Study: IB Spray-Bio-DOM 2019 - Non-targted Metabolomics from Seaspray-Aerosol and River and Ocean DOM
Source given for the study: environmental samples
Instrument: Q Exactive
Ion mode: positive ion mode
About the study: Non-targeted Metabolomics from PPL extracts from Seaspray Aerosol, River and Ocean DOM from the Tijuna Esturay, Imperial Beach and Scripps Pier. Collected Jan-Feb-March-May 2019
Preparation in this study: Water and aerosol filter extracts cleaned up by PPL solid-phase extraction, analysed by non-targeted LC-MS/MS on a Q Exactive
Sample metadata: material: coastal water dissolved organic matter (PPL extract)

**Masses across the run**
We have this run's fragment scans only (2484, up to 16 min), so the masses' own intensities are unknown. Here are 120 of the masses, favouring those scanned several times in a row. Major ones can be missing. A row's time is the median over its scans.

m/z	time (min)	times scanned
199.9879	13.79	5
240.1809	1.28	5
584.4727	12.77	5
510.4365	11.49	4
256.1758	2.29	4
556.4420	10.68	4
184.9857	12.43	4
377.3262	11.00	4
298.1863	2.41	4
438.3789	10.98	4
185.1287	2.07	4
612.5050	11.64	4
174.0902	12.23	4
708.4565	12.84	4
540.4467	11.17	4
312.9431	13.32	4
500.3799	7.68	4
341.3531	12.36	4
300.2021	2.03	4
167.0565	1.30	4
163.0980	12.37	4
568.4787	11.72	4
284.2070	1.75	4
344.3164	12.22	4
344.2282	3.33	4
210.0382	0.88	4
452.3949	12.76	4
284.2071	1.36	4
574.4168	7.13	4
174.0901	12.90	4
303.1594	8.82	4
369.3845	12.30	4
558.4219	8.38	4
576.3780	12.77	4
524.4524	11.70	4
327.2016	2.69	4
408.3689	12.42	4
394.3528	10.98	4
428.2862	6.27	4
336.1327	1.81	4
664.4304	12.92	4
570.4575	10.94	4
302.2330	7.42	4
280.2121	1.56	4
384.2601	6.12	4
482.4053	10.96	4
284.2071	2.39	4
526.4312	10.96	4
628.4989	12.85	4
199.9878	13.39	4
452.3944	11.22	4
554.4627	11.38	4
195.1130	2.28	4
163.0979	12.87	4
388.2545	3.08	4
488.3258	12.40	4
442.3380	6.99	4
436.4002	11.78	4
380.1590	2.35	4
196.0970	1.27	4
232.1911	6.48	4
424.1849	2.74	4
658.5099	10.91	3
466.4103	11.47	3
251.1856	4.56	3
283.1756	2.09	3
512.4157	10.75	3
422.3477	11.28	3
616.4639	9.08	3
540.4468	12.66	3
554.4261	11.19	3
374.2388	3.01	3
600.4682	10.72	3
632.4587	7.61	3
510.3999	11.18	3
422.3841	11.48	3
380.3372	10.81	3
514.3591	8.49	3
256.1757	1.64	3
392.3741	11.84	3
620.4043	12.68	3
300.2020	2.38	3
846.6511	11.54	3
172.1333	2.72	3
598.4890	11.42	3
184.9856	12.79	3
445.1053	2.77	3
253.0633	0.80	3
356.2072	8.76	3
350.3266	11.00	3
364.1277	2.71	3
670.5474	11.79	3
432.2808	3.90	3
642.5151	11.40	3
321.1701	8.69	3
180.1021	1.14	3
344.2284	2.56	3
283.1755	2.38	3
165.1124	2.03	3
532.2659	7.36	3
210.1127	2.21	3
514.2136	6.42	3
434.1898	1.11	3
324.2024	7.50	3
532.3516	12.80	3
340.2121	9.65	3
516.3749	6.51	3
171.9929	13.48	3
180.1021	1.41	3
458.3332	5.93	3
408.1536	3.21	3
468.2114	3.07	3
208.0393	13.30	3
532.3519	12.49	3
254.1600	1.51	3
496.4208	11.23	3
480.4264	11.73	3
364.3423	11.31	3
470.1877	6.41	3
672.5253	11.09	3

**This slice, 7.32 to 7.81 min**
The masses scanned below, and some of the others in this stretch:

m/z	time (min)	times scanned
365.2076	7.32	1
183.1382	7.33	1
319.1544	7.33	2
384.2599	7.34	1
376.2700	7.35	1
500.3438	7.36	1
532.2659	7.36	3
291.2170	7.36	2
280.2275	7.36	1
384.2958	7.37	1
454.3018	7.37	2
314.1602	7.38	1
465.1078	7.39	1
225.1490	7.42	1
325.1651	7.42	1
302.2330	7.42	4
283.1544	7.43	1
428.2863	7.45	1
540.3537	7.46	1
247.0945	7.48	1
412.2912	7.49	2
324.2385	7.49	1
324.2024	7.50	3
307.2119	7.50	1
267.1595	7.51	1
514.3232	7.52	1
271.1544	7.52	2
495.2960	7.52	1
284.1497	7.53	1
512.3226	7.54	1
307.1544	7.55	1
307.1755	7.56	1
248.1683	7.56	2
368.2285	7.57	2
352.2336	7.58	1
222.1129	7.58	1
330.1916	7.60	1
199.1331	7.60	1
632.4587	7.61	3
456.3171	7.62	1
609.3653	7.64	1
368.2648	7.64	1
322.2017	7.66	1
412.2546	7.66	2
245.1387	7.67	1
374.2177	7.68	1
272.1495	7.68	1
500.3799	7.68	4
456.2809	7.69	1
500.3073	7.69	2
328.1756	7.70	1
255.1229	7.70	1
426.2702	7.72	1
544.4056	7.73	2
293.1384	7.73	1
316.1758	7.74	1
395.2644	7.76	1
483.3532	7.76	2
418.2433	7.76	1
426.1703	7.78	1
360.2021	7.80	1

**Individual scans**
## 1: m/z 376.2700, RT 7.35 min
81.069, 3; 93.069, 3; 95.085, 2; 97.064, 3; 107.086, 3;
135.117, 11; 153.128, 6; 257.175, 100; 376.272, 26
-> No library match. Ranked ion formulas (unconfirmed): C19H38NO6+, score 0.55. Assuming C19H38NO6+: assigned product ions: 257.175 C14H25O4+, 153.128 C10H17O+, 135.117 C10H15+.

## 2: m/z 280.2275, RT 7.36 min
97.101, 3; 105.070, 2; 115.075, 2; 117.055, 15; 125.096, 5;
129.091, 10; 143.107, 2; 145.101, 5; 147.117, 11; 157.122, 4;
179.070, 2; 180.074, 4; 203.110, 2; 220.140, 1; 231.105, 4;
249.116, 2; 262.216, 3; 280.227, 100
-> Best ion formula, uncertain: C17H30NO2+. Confidence 0.80.
Assigned peaks:
- 97.101: C7H13+
- 105.070: C8H9+
- 115.075: C6H11O2+
- 125.096: C8H13O+
- 129.091: C7H13O2+
- 143.107: C8H15O2+
- 145.101: C11H13+
- 147.117: C11H15+
- 157.122: C9H17O2+
- 262.216: C17H28NO+ loss of H2O
- 280.227: C17H30NO2+ precursor

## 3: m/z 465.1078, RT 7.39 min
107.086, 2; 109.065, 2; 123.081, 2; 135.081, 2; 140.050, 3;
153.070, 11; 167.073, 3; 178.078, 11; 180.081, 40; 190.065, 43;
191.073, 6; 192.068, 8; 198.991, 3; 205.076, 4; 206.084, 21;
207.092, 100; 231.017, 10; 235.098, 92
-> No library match. Ranked ion formulas (unconfirmed): C19H21N4O8S+, score 0.53. The first would be C19H20N4O8S as [M+H]+. Assuming C19H21N4O8S+: fragments: 235.098 C14H11N4+, 231.017 C5H11O8S+.

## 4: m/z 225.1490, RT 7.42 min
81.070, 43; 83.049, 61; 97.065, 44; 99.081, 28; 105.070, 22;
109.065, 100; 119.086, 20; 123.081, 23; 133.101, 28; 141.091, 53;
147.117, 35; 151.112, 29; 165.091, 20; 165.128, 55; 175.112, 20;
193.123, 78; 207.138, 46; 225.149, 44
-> C13H21O3+; most likely C13H20O3 as [M+H]+. No structure assigned. Confidence 0.96.
Assigned peaks:
- 81.070: C6H9+
- 83.049: C5H7O+
- 97.065: C6H9O+
- 99.081: C6H11O+
- 105.070: C8H9+
- 109.065: C7H9O+
- 119.086: C9H11+
- 123.081: C8H11O+
- 141.091: C8H13O2+ loss of C5H8O
- 147.117: C11H15+ loss of C2H6O3
- 151.112: C10H15O+ loss of C3H6O2
- 165.091: C10H13O2+ loss of C3H8O
- 165.128: C11H17O+ loss of C2H4O2
- 175.112: C12H15O+
- 193.123: C12H17O2+ loss of CH4O
- 207.138: C13H19O2+ loss of H2O
- 225.149: C13H21O3+ precursor

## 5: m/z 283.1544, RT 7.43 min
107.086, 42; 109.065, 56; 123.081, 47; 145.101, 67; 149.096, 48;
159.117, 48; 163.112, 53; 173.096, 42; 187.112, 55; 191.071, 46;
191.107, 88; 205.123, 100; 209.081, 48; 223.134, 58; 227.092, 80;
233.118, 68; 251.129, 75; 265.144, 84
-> The ion is C15H23O5+. Confidence 1.00.
Assigned peaks:
- 107.086: C8H11+
- 109.065: C7H9O+
- 123.081: C8H11O+
- 145.101: C11H13+
- 149.096: C10H13O+
- 159.117: C12H15+
- 163.112: C11H15O+
- 173.096: C12H13O+
- 187.112: C13H15O+
- 191.107: C12H15O2+ loss of C3H8O3
- 205.123: C13H17O2+ loss of C2H6O3
- 209.081: C11H13O4+ loss of C4H10O
- 223.134: C13H19O3+ loss of C2H4O2
- 227.092: C11H15O5+ loss of C4H8
- 233.118: C14H17O3+
- 251.129: C14H19O4+ loss of CH4O
- 265.144: C15H21O4+ loss of H2O

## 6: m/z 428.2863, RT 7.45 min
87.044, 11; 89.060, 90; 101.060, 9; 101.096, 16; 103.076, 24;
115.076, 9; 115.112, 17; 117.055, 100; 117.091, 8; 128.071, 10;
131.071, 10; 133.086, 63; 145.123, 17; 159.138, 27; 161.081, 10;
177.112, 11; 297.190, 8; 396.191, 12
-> C19H42NO9+; most likely C19H38O9 as [M+NH4]+. No structure assigned. Confidence 0.92. Class: Carboxylic acids and derivatives.
Possible structures for C19H38O9 [M+NH4]+ (probability):
- CCCCOCCOCCOCCOCCOCCOCCOCC(=O)OC: 0.52
- CCCCOCCOCCOCCOCCOCCOCCOCCC(=O)O: 0.10
- something else: 0.38
Assigned peaks:
- 87.044: C4H7O2+
- 89.060: C4H9O2+
- 101.060: C5H9O2+
- 101.096: C6H13O+
- 103.076: C5H11O2+
- 115.076: C6H11O2+
- 115.112: C7H15O+
- 117.055: C5H9O3+
- 117.091: C6H13O2+
- 131.071: C6H11O3+
- 145.123: C8H17O2+
- 159.138: C9H19O2+
- 161.081: C7H13O4+
- 177.112: C8H17O4+
- 297.190: C13H29O7+

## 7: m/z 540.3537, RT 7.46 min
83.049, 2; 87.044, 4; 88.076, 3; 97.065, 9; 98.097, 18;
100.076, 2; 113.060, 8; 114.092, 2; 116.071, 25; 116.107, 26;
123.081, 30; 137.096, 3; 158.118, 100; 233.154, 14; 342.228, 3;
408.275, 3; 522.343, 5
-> C29H50NO8+; most likely C29H49NO8 as [M+H]+. No structure assigned. Confidence 0.87. Class: Organooxygen compounds.
Possible structures (probability):
- Erythralosamine, CCC1OC(=O)C(C)C(O)C(C)C(OC2OC(C)CC(N(C)C)C2O)C2(C)CC(C)C3(OC1(C)C=C3C)O2 as [M+H]+: 0.23
- CCC1OC(=O)C(C)C(=O)C(C)C(OC2OC(C)CC(N(C)C)C2O)C(C)CC(C)C(=O)C(C)=CC1(C)O as [M+H]+: 0.12
- CCC(O)C(C)(O)C1OC(=O)C(C)C(O)C(C)C(OC2OC(C)CC(N(C)C)C2O)C2(C)CC(C)=C(O2)C1C as [M+H-H2O]+: 0.07
- something else: 0.58
Assigned peaks:
- 97.065: C6H9O+
- 98.097: C6H12N+
- 113.060: C6H9O2+
- 116.071: C5H10NO2+
- 116.107: C6H14NO+
- 123.081: C8H11O+
- 158.118: C8H16NO2+
- 233.154: C15H21O2+
- 522.343: C29H48NO7+ loss of H2O

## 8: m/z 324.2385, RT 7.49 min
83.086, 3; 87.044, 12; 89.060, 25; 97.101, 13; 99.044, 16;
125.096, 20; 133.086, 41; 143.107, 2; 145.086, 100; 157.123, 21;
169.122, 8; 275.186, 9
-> C15H34NO6+; most likely C15H30O6 as [M+NH4]+. No structure assigned. Confidence 0.98.
Assigned peaks:
- 87.044: C4H7O2+
- 89.060: C4H9O2+
- 97.101: C7H13+
- 99.044: C5H7O2+
- 125.096: C8H13O+
- 145.086: C7H13O3+
- 157.123: C9H17O2+
- 169.122: C10H17O2+
- 275.186: C14H27O5+

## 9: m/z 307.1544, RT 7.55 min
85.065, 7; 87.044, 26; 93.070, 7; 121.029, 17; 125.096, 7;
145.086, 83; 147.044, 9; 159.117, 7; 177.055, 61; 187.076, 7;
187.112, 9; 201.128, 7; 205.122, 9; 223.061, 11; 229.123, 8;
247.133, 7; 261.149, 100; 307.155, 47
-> The ion is C17H23O5+. Confidence 0.99.
Assigned peaks:
- 85.065: C5H9O+
- 87.044: C4H7O2+
- 93.070: C7H9+
- 121.029: C7H5O2+
- 125.096: C8H13O+
- 145.086: C7H13O3+
- 147.044: C9H7O2+
- 159.117: C12H15+
- 177.055: C10H9O3+
- 187.076: C12H11O2+
- 187.112: C13H15O+
- 201.128: C14H17O+
- 205.122: C13H17O2+
- 223.061: C11H11O5+ loss of C6H12
- 229.123: C15H17O2+ loss of C2H6O3
- 247.133: C15H19O3+ loss of C2H4O2
- 261.149: C16H21O3+ loss of CH2O2
- 307.155: C17H23O5+ precursor

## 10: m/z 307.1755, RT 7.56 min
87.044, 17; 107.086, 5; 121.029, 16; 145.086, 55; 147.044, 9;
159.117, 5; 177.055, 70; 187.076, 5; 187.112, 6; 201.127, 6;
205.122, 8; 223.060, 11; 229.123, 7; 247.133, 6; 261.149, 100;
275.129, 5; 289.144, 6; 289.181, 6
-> Best ion formula, uncertain: C14H27O7+. This ion alone may not settle the call. Much of the strong signal is not assigned to this ion.

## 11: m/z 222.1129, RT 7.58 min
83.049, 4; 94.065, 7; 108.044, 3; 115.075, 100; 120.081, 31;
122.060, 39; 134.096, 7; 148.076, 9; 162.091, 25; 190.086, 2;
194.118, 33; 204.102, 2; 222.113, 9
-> The ion is C12H16NO3+. Confidence 1.00.
Assigned peaks:
- 83.049: C5H7O+
- 94.065: C6H8N+
- 115.075: C6H11O2+
- 120.081: C8H10N+
- 122.060: C7H8NO+
- 134.096: C9H12N+ loss of C3H4O3
- 148.076: C9H10NO+ loss of C3H6O2
- 162.091: C10H12NO+ loss of C2H4O2
- 194.118: C11H16NO2+ loss of CO
- 222.113: C12H16NO3+ precursor

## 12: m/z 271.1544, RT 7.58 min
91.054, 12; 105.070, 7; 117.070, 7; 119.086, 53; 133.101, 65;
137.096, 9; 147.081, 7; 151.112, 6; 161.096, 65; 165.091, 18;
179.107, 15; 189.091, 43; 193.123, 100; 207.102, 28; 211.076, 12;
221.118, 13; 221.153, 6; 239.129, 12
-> C14H23O5+; most likely C14H22O5 as [M+H]+. No structure assigned. Confidence 0.95.
Assigned peaks:
- 91.054: C7H7+
- 105.070: C8H9+
- 117.070: C9H9+
- 119.086: C9H11+
- 137.096: C9H13O+
- 147.081: C10H11O+
- 151.112: C10H15O+
- 161.096: C11H13O+
- 165.091: C10H13O2+
- 179.107: C11H15O2+ loss of C3H8O3
- 189.091: C12H13O2+
- 193.123: C12H17O2+ loss of C2H6O3
- 207.102: C12H15O3+
- 221.118: C13H17O3+
- 239.129: C13H19O4+ loss of CH4O

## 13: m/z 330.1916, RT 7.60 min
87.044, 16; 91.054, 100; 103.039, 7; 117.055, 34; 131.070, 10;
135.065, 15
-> The ion is C16H28NO6+. Confidence 1.00.
Assigned peaks:
- 87.044: C4H7O2+
- 91.054: C7H7+
- 103.039: C4H7O3+
- 117.055: C5H9O3+
- 131.070: C6H11O3+
- 135.065: C5H11O4+

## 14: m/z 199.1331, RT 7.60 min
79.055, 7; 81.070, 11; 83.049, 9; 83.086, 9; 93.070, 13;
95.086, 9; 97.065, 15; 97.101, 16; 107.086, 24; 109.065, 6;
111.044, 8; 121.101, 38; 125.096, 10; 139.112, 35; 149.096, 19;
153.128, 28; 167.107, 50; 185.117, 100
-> C11H19O3+; most likely C11H18O3 as [M+H]+. No structure assigned. Confidence 0.83.
Assigned peaks:
- 79.055: C6H7+
- 81.070: C6H9+
- 83.049: C5H7O+
- 83.086: C6H11+
- 93.070: C7H9+
- 95.086: C7H11+
- 97.065: C6H9O+
- 97.101: C7H13+
- 107.086: C8H11+ loss of C3H8O3
- 109.065: C7H9O+ loss of C4H10O2
- 111.044: C6H7O2+ loss of C5H12O
- 121.101: C9H13+ loss of C2H6O3
- 125.096: C8H13O+ loss of C3H6O2
- 139.112: C9H15O+ loss of C2H4O2
- 149.096: C10H13O+
- 153.128: C10H17O+ loss of CH2O2
- 167.107: C10H15O2+ loss of CH4O
- 185.117: C10H17O3+ loss of CH2

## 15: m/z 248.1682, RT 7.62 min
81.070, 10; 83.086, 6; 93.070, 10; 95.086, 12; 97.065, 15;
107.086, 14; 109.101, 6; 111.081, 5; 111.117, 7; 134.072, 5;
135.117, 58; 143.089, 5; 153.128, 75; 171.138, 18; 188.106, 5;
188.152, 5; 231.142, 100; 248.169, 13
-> Best ion formula, uncertain: C12H26NO2S+. Confidence 0.80.
Assigned peaks:
- 81.070: C6H9+
- 83.086: C6H11+
- 93.070: C7H9+
- 95.086: C7H11+
- 97.065: C6H9O+
- 107.086: C8H11+
- 109.101: C8H13+
- 111.081: C7H11O+
- 111.117: C8H15+
- 135.117: C10H15+
- 143.089: C8H15S+
- 153.128: C10H17O+
- 171.138: C10H19O2+ loss of C2H7NS
- 231.142: C12H23O2S+ loss of NH3
- 248.169: C12H26NO2S+ precursor

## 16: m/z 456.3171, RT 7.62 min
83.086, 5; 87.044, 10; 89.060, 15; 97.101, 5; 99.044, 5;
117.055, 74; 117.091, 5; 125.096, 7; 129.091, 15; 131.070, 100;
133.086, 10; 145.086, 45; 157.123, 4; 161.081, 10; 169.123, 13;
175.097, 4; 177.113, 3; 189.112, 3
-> C21H46NO9+; most likely C21H42O9 as [M+NH4]+. No structure assigned. Confidence 0.96.
Possible structures for C21H42O9 [M+NH4]+ (probability):
- CCCCOCCOCCOCCOCCOCCOCCOCCC(=O)OCC: 0.32
- CCC(C)COCCOCCOCCOCCOCCOCCOCCC(=O)OC: 0.05
- CCCCCOCCOCCOCCOCCOCCOCCOCCC(=O)OC: 0.05
- something else: 0.58
Assigned peaks:
- 83.086: C6H11+
- 87.044: C4H7O2+
- 89.060: C4H9O2+
- 97.101: C7H13+
- 99.044: C5H7O2+
- 117.055: C5H9O3+
- 117.091: C6H13O2+
- 125.096: C8H13O+
- 129.091: C7H13O2+
- 131.070: C6H11O3+
- 145.086: C7H13O3+
- 161.081: C7H13O4+
- 169.123: C10H17O2+
- 175.097: C8H15O4+

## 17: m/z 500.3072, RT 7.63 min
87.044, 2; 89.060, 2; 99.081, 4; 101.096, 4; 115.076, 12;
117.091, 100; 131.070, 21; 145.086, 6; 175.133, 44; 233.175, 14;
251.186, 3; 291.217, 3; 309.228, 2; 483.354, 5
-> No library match. Ranked ion formulas (unconfirmed): C22H46NO11+, score 0.76. The first would be C22H42O11 as [M+NH4]+. Assuming C22H46NO11+: assigned ions: 233.175 C12H25O4+, 175.133 C9H19O3+, 145.086 C7H13O3+, 131.070 C6H11O3+, 117.091 C6H13O2+, 115.076 C6H11O2+, 101.096 C6H13O+, 99.081 C6H11O+.

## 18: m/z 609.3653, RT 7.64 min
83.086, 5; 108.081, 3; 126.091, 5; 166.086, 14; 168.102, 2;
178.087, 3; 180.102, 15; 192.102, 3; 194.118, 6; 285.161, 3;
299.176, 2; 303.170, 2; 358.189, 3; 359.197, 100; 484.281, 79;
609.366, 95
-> C34H49N4O6+; most likely C34H48N4O6 as [M+H]+. No structure assigned. Confidence 0.73.
Possible structures for C34H48N4O6 [M+H]+ (probability):
- CCC1C(=O)NC(C(C)C2=NC(=Cc3[nH]c(CC4NC(=O)C(C)C4CC)c(C)c3CCC(=O)O)C(CCC(=O)O)=C2C)C1C: 0.16
- CCC1=C(C)C(Cc2[nH]c(CC3N=C(CC4NC(=O)C(C)C4CC)C(C)=C3CCC(=O)O)c(CCC(=O)OC)c2C)NC1=O (in silico): 0.04
- something else: 0.80
Assigned peaks:
- 83.086: C6H11+
- 126.091: C7H12NO+
- 166.086: C9H12NO2+
- 180.102: C10H14NO2+
- 194.118: C11H16NO2+
- 359.197: C20H27N2O4+
- 484.281: C27H38N3O5+
- 609.366: C34H49N4O6+ precursor

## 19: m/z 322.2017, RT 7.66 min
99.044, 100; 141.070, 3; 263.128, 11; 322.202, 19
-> Best ion formula, uncertain: C18H28NO4+. Confidence 0.80.
Assigned peaks:
- 99.044: C5H7O2+
- 263.128: C15H19O4+ loss of C3H9N
- 322.202: C18H28NO4+ precursor

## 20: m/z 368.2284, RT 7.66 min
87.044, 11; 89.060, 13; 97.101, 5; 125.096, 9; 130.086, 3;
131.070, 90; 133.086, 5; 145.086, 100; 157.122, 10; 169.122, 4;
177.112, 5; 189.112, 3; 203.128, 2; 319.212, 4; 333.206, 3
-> Best ion formula, uncertain: C16H34NO8+. Confidence 0.71.
Assigned peaks:
- 87.044: C4H7O2+
- 89.060: C4H9O2+
- 97.101: C7H13+
- 125.096: C8H13O+
- 131.070: C6H11O3+
- 145.086: C7H13O3+
- 157.122: C9H17O2+
- 177.112: C8H17O4+

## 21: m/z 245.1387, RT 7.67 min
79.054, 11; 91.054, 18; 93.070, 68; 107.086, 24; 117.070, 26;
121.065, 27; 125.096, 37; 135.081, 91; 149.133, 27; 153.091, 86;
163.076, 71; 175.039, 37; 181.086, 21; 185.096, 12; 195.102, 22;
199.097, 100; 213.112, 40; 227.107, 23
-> C12H21O5+; most likely C12H20O5 as [M+H]+. No structure assigned. Confidence 0.95.
Assigned peaks:
- 79.054: C6H7+
- 91.054: C7H7+
- 93.070: C7H9+
- 107.086: C8H11+
- 117.070: C9H9+
- 121.065: C8H9O+
- 125.096: C8H13O+
- 135.081: C9H11O+
- 149.133: C11H17+ loss of CH4O5
- 153.091: C9H13O2+ loss of C3H8O3
- 163.076: C10H11O2+
- 181.086: C10H13O3+
- 195.102: C11H15O3+
- 199.097: C10H15O4+ loss of C2H6O
- 213.112: C11H17O4+ loss of CH4O

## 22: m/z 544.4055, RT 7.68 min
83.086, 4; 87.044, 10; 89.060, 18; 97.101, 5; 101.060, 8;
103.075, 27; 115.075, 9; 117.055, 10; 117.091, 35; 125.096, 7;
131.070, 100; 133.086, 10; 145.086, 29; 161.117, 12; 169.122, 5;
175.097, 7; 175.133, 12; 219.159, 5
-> C26H58NO10+; most likely C26H54O10 as [M+NH4]+. No structure assigned. Confidence 0.97.
Assigned peaks:
- 87.044: C4H7O2+
- 89.060: C4H9O2+
- 97.101: C7H13+
- 101.060: C5H9O2+
- 103.075: C5H11O2+
- 115.075: C6H11O2+
- 117.055: C5H9O3+
- 117.091: C6H13O2+
- 125.096: C8H13O+
- 131.070: C6H11O3+
- 145.086: C7H13O3+
- 161.117: C8H17O3+
- 169.122: C10H17O2+
- 175.097: C8H15O4+
- 175.133: C9H19O3+
- 219.159: C11H23O4+

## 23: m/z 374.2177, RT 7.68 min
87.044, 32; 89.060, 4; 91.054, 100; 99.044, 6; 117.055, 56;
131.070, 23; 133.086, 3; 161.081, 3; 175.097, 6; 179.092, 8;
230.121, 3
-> C18H32NO7+; most likely C18H28O7 as [M+NH4]+. No structure assigned. Confidence 0.99.
Possible structures for C18H28O7 [M+NH4]+ (probability):
- COC(=O)COCCOCCOCCOCCOCc1ccccc1: 0.17
- O=C(CCOCCOCCOCCOCCO)OCc1ccccc1: 0.16
- O=C(O)CCOCCOCCOCCOCCOCc1ccccc1: 0.12
- something else: 0.55
Assigned peaks:
- 87.044: C4H7O2+
- 91.054: C7H7+
- 99.044: C5H7O2+
- 117.055: C5H9O3+
- 131.070: C6H11O3+
- 175.097: C8H15O4+
- 179.092: C7H15O5+

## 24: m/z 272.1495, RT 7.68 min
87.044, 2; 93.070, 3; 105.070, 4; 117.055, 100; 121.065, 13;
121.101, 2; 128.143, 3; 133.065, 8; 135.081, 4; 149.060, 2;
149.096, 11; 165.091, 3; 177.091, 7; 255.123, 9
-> C13H22NO5+; most likely C13H18O5 as [M+NH4]+. No structure assigned. Confidence 0.98.
Assigned peaks:
- 117.055: C5H9O3+
- 121.065: C8H9O+
- 133.065: C9H9O+
- 135.081: C9H11O+
- 149.096: C10H13O+
- 177.091: C11H13O2+
- 255.123: C13H19O5+ loss of NH3

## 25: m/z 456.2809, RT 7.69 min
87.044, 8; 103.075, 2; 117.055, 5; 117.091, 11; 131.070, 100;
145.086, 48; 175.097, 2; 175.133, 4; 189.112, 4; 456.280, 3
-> C20H42NO10+; most likely C20H38O10 as [M+NH4]+. No structure assigned. Confidence 0.77.
Assigned peaks:
- 87.044: C4H7O2+
- 117.055: C5H9O3+
- 117.091: C6H13O2+
- 131.070: C6H11O3+
- 145.086: C7H13O3+
- 189.112: C9H17O4+
- 456.280: C20H42NO10+ precursor

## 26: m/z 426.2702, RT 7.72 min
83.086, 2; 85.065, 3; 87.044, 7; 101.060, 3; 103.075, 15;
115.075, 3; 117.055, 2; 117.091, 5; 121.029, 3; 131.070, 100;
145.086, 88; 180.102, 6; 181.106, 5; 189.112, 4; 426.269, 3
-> C19H40NO9+; most likely C19H36O9 as [M+NH4]+. No structure assigned. Confidence 0.84.
Assigned peaks:
- 87.044: C4H7O2+
- 103.075: C5H11O2+
- 117.091: C6H13O2+
- 131.070: C6H11O3+
- 145.086: C7H13O3+
- 180.102: C10H14NO2+
- 426.269: C19H40NO9+ precursor

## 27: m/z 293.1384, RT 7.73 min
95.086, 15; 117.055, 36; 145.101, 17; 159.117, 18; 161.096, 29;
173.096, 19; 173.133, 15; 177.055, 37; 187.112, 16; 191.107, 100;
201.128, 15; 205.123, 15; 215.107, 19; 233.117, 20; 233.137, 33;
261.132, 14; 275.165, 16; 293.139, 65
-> The ion is C16H21O5+. A better scan would help confirm this. Confidence 0.98.
Assigned peaks:
- 95.086: C7H11+
- 117.055: C5H9O3+
- 145.101: C11H13+
- 159.117: C12H15+
- 161.096: C11H13O+
- 173.096: C12H13O+
- 173.133: C13H17+
- 177.055: C10H9O3+
- 187.112: C13H15O+
- 191.107: C12H15O2+
- 201.128: C14H17O+ loss of C2H4O4
- 205.123: C13H17O2+ loss of C3H4O3
- 215.107: C14H15O2+ loss of C2H6O3
- 233.117: C14H17O3+ loss of C2H4O2
- 293.139: C16H21O5+ precursor

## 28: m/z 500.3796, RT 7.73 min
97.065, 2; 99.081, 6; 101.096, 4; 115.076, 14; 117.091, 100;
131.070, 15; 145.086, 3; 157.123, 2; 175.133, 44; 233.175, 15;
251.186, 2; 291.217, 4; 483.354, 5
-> [M+NH4]+ of C24H50O9, probably PPG (8), CC(O)COC(C)COC(C)COC(C)COC(C)COC(C)COC(C)COC(C)CO. Confidence 0.77. Class: Organooxygen compounds.
Possible structures for C24H50O9 [M+NH4]+ (probability):
- PPG (8), CC(O)COC(C)COC(C)COC(C)COC(C)COC(C)COC(C)COC(C)CO: 0.77
- OCCCOCCCOCCCOCCCOCCCOCCCOCCCOCCCO: 0.05
- CC(O)COC(C)COC(C)COC(C)COCC(C)OCC(C)OCC(C)OCC(C)O: 0.04
- something else: 0.14
Assigned peaks:
- 99.081: C6H11O+
- 101.096: C6H13O+
- 115.076: C6H11O2+
- 117.091: C6H13O2+
- 131.070: C6H11O3+
- 175.133: C9H19O3+
- 233.175: C12H25O4+
- 483.354: C24H51O9+ loss of NH3

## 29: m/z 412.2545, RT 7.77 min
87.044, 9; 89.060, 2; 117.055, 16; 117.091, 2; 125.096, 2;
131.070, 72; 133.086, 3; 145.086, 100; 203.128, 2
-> C18H38NO9+; most likely C18H34O9 as [M+NH4]+. No structure assigned. Confidence 0.87.
Assigned peaks:
- 87.044: C4H7O2+
- 117.055: C5H9O3+
- 131.070: C6H11O3+
- 145.086: C7H13O3+

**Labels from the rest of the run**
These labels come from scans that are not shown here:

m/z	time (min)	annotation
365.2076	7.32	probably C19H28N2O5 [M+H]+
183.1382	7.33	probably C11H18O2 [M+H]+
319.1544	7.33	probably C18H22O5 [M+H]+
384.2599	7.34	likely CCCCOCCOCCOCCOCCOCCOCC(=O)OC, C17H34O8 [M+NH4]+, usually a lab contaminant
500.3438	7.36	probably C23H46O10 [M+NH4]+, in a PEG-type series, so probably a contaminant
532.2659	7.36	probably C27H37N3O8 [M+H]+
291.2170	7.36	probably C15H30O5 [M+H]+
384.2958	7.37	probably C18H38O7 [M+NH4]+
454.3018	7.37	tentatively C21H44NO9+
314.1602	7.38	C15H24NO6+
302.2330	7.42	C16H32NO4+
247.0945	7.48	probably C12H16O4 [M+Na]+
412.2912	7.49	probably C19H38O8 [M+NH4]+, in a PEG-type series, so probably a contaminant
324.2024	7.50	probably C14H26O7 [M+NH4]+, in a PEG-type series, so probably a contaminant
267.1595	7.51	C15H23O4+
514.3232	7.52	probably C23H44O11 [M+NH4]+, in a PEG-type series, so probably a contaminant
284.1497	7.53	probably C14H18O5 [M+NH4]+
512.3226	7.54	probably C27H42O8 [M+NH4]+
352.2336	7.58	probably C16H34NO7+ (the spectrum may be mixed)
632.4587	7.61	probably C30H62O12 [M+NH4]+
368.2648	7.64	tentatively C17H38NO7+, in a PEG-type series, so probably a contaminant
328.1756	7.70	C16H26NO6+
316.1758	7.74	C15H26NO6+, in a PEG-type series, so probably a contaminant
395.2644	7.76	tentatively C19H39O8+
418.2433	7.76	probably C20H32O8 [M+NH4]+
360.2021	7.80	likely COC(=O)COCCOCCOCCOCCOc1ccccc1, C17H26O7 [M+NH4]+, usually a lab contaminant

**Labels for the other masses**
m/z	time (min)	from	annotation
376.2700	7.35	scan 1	unlabelled
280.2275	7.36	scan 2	tentatively C17H30NO2+
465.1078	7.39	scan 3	unlabelled
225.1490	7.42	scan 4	probably C13H20O3 [M+H]+
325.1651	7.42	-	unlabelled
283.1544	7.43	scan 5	C15H23O5+
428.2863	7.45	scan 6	probably C19H38O9 [M+NH4]+
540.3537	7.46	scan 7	probably C29H49NO8 [M+H]+
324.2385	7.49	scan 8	probably C15H30O6 [M+NH4]+, in a PEG-type series, so probably a contaminant
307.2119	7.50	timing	probably [M+H]+ of the molecule that gives 324.2385 (C15H30O6), in a PEG-type series, so probably a contaminant
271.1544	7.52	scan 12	probably C14H22O5 [M+H]+
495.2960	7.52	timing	probably [M+H]+ of the molecule that gives 512.3226 (C27H42O8)
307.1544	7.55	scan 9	C17H23O5+
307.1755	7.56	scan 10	tentatively C14H27O7+ (the spectrum may be mixed)
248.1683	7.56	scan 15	tentatively C12H26NO2S+
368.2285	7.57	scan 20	tentatively C16H34NO8+, in a PEG-type series, so probably a contaminant
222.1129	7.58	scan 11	C12H16NO3+
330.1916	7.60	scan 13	C16H28NO6+
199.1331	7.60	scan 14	probably C11H18O3 [M+H]+
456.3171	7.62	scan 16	probably C21H42O9 [M+NH4]+, in a PEG-type series, so probably a contaminant
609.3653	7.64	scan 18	probably C34H48N4O6 [M+H]+
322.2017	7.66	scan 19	tentatively C18H28NO4+
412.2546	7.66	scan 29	probably C18H34O9 [M+NH4]+, in a PEG-type series, so probably a contaminant
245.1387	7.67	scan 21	probably C12H20O5 [M+H]+
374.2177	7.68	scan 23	probably C18H28O7 [M+NH4]+
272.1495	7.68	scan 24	probably C13H18O5 [M+NH4]+, in a PEG-type series, so probably a contaminant
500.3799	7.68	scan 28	likely PPG (8), C24H50O9 [M+NH4]+, usually a lab contaminant
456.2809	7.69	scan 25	probably C20H38O10 [M+NH4]+, in a PEG-type series, so probably a contaminant
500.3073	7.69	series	likely an ethoxylated polymer, in a series 44.026 Da apart in neutral mass
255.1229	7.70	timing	probably [M+H]+ of the molecule that gives 272.1495 (C13H18O5), in a PEG-type series, so probably a contaminant
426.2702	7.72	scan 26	probably C19H36O9 [M+NH4]+, in a PEG-type series, so probably a contaminant
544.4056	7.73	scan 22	probably C26H54O10 [M+NH4]+
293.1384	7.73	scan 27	probably C16H21O5+
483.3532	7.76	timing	probably [M+H]+ of the molecule that gives 500.3799 (likely PPG (8)), usually a lab contaminant
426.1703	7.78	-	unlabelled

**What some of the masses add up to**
- At 7.49 min, 2 masses probably come from one molecule, C15H30O6, in a PEG-type series, so probably a contaminant: 324.2385 [M+NH4]+ and 307.2119 [M+H]+.
- At 7.54 min, 2 masses probably come from one molecule, C27H42O8: 512.3226 [M+NH4]+ and 495.2960 [M+H]+.
- At 7.68 min, 2 masses probably come from one molecule, C13H18O5, in a PEG-type series, so probably a contaminant: 272.1495 [M+NH4]+ and 255.1229 [M+H]+.
- At 7.68 min, 2 masses probably come from one molecule, likely PPG (8) (C24H50O9), usually a lab contaminant: 500.3799 [M+NH4]+ and 483.3532 [M+H]+.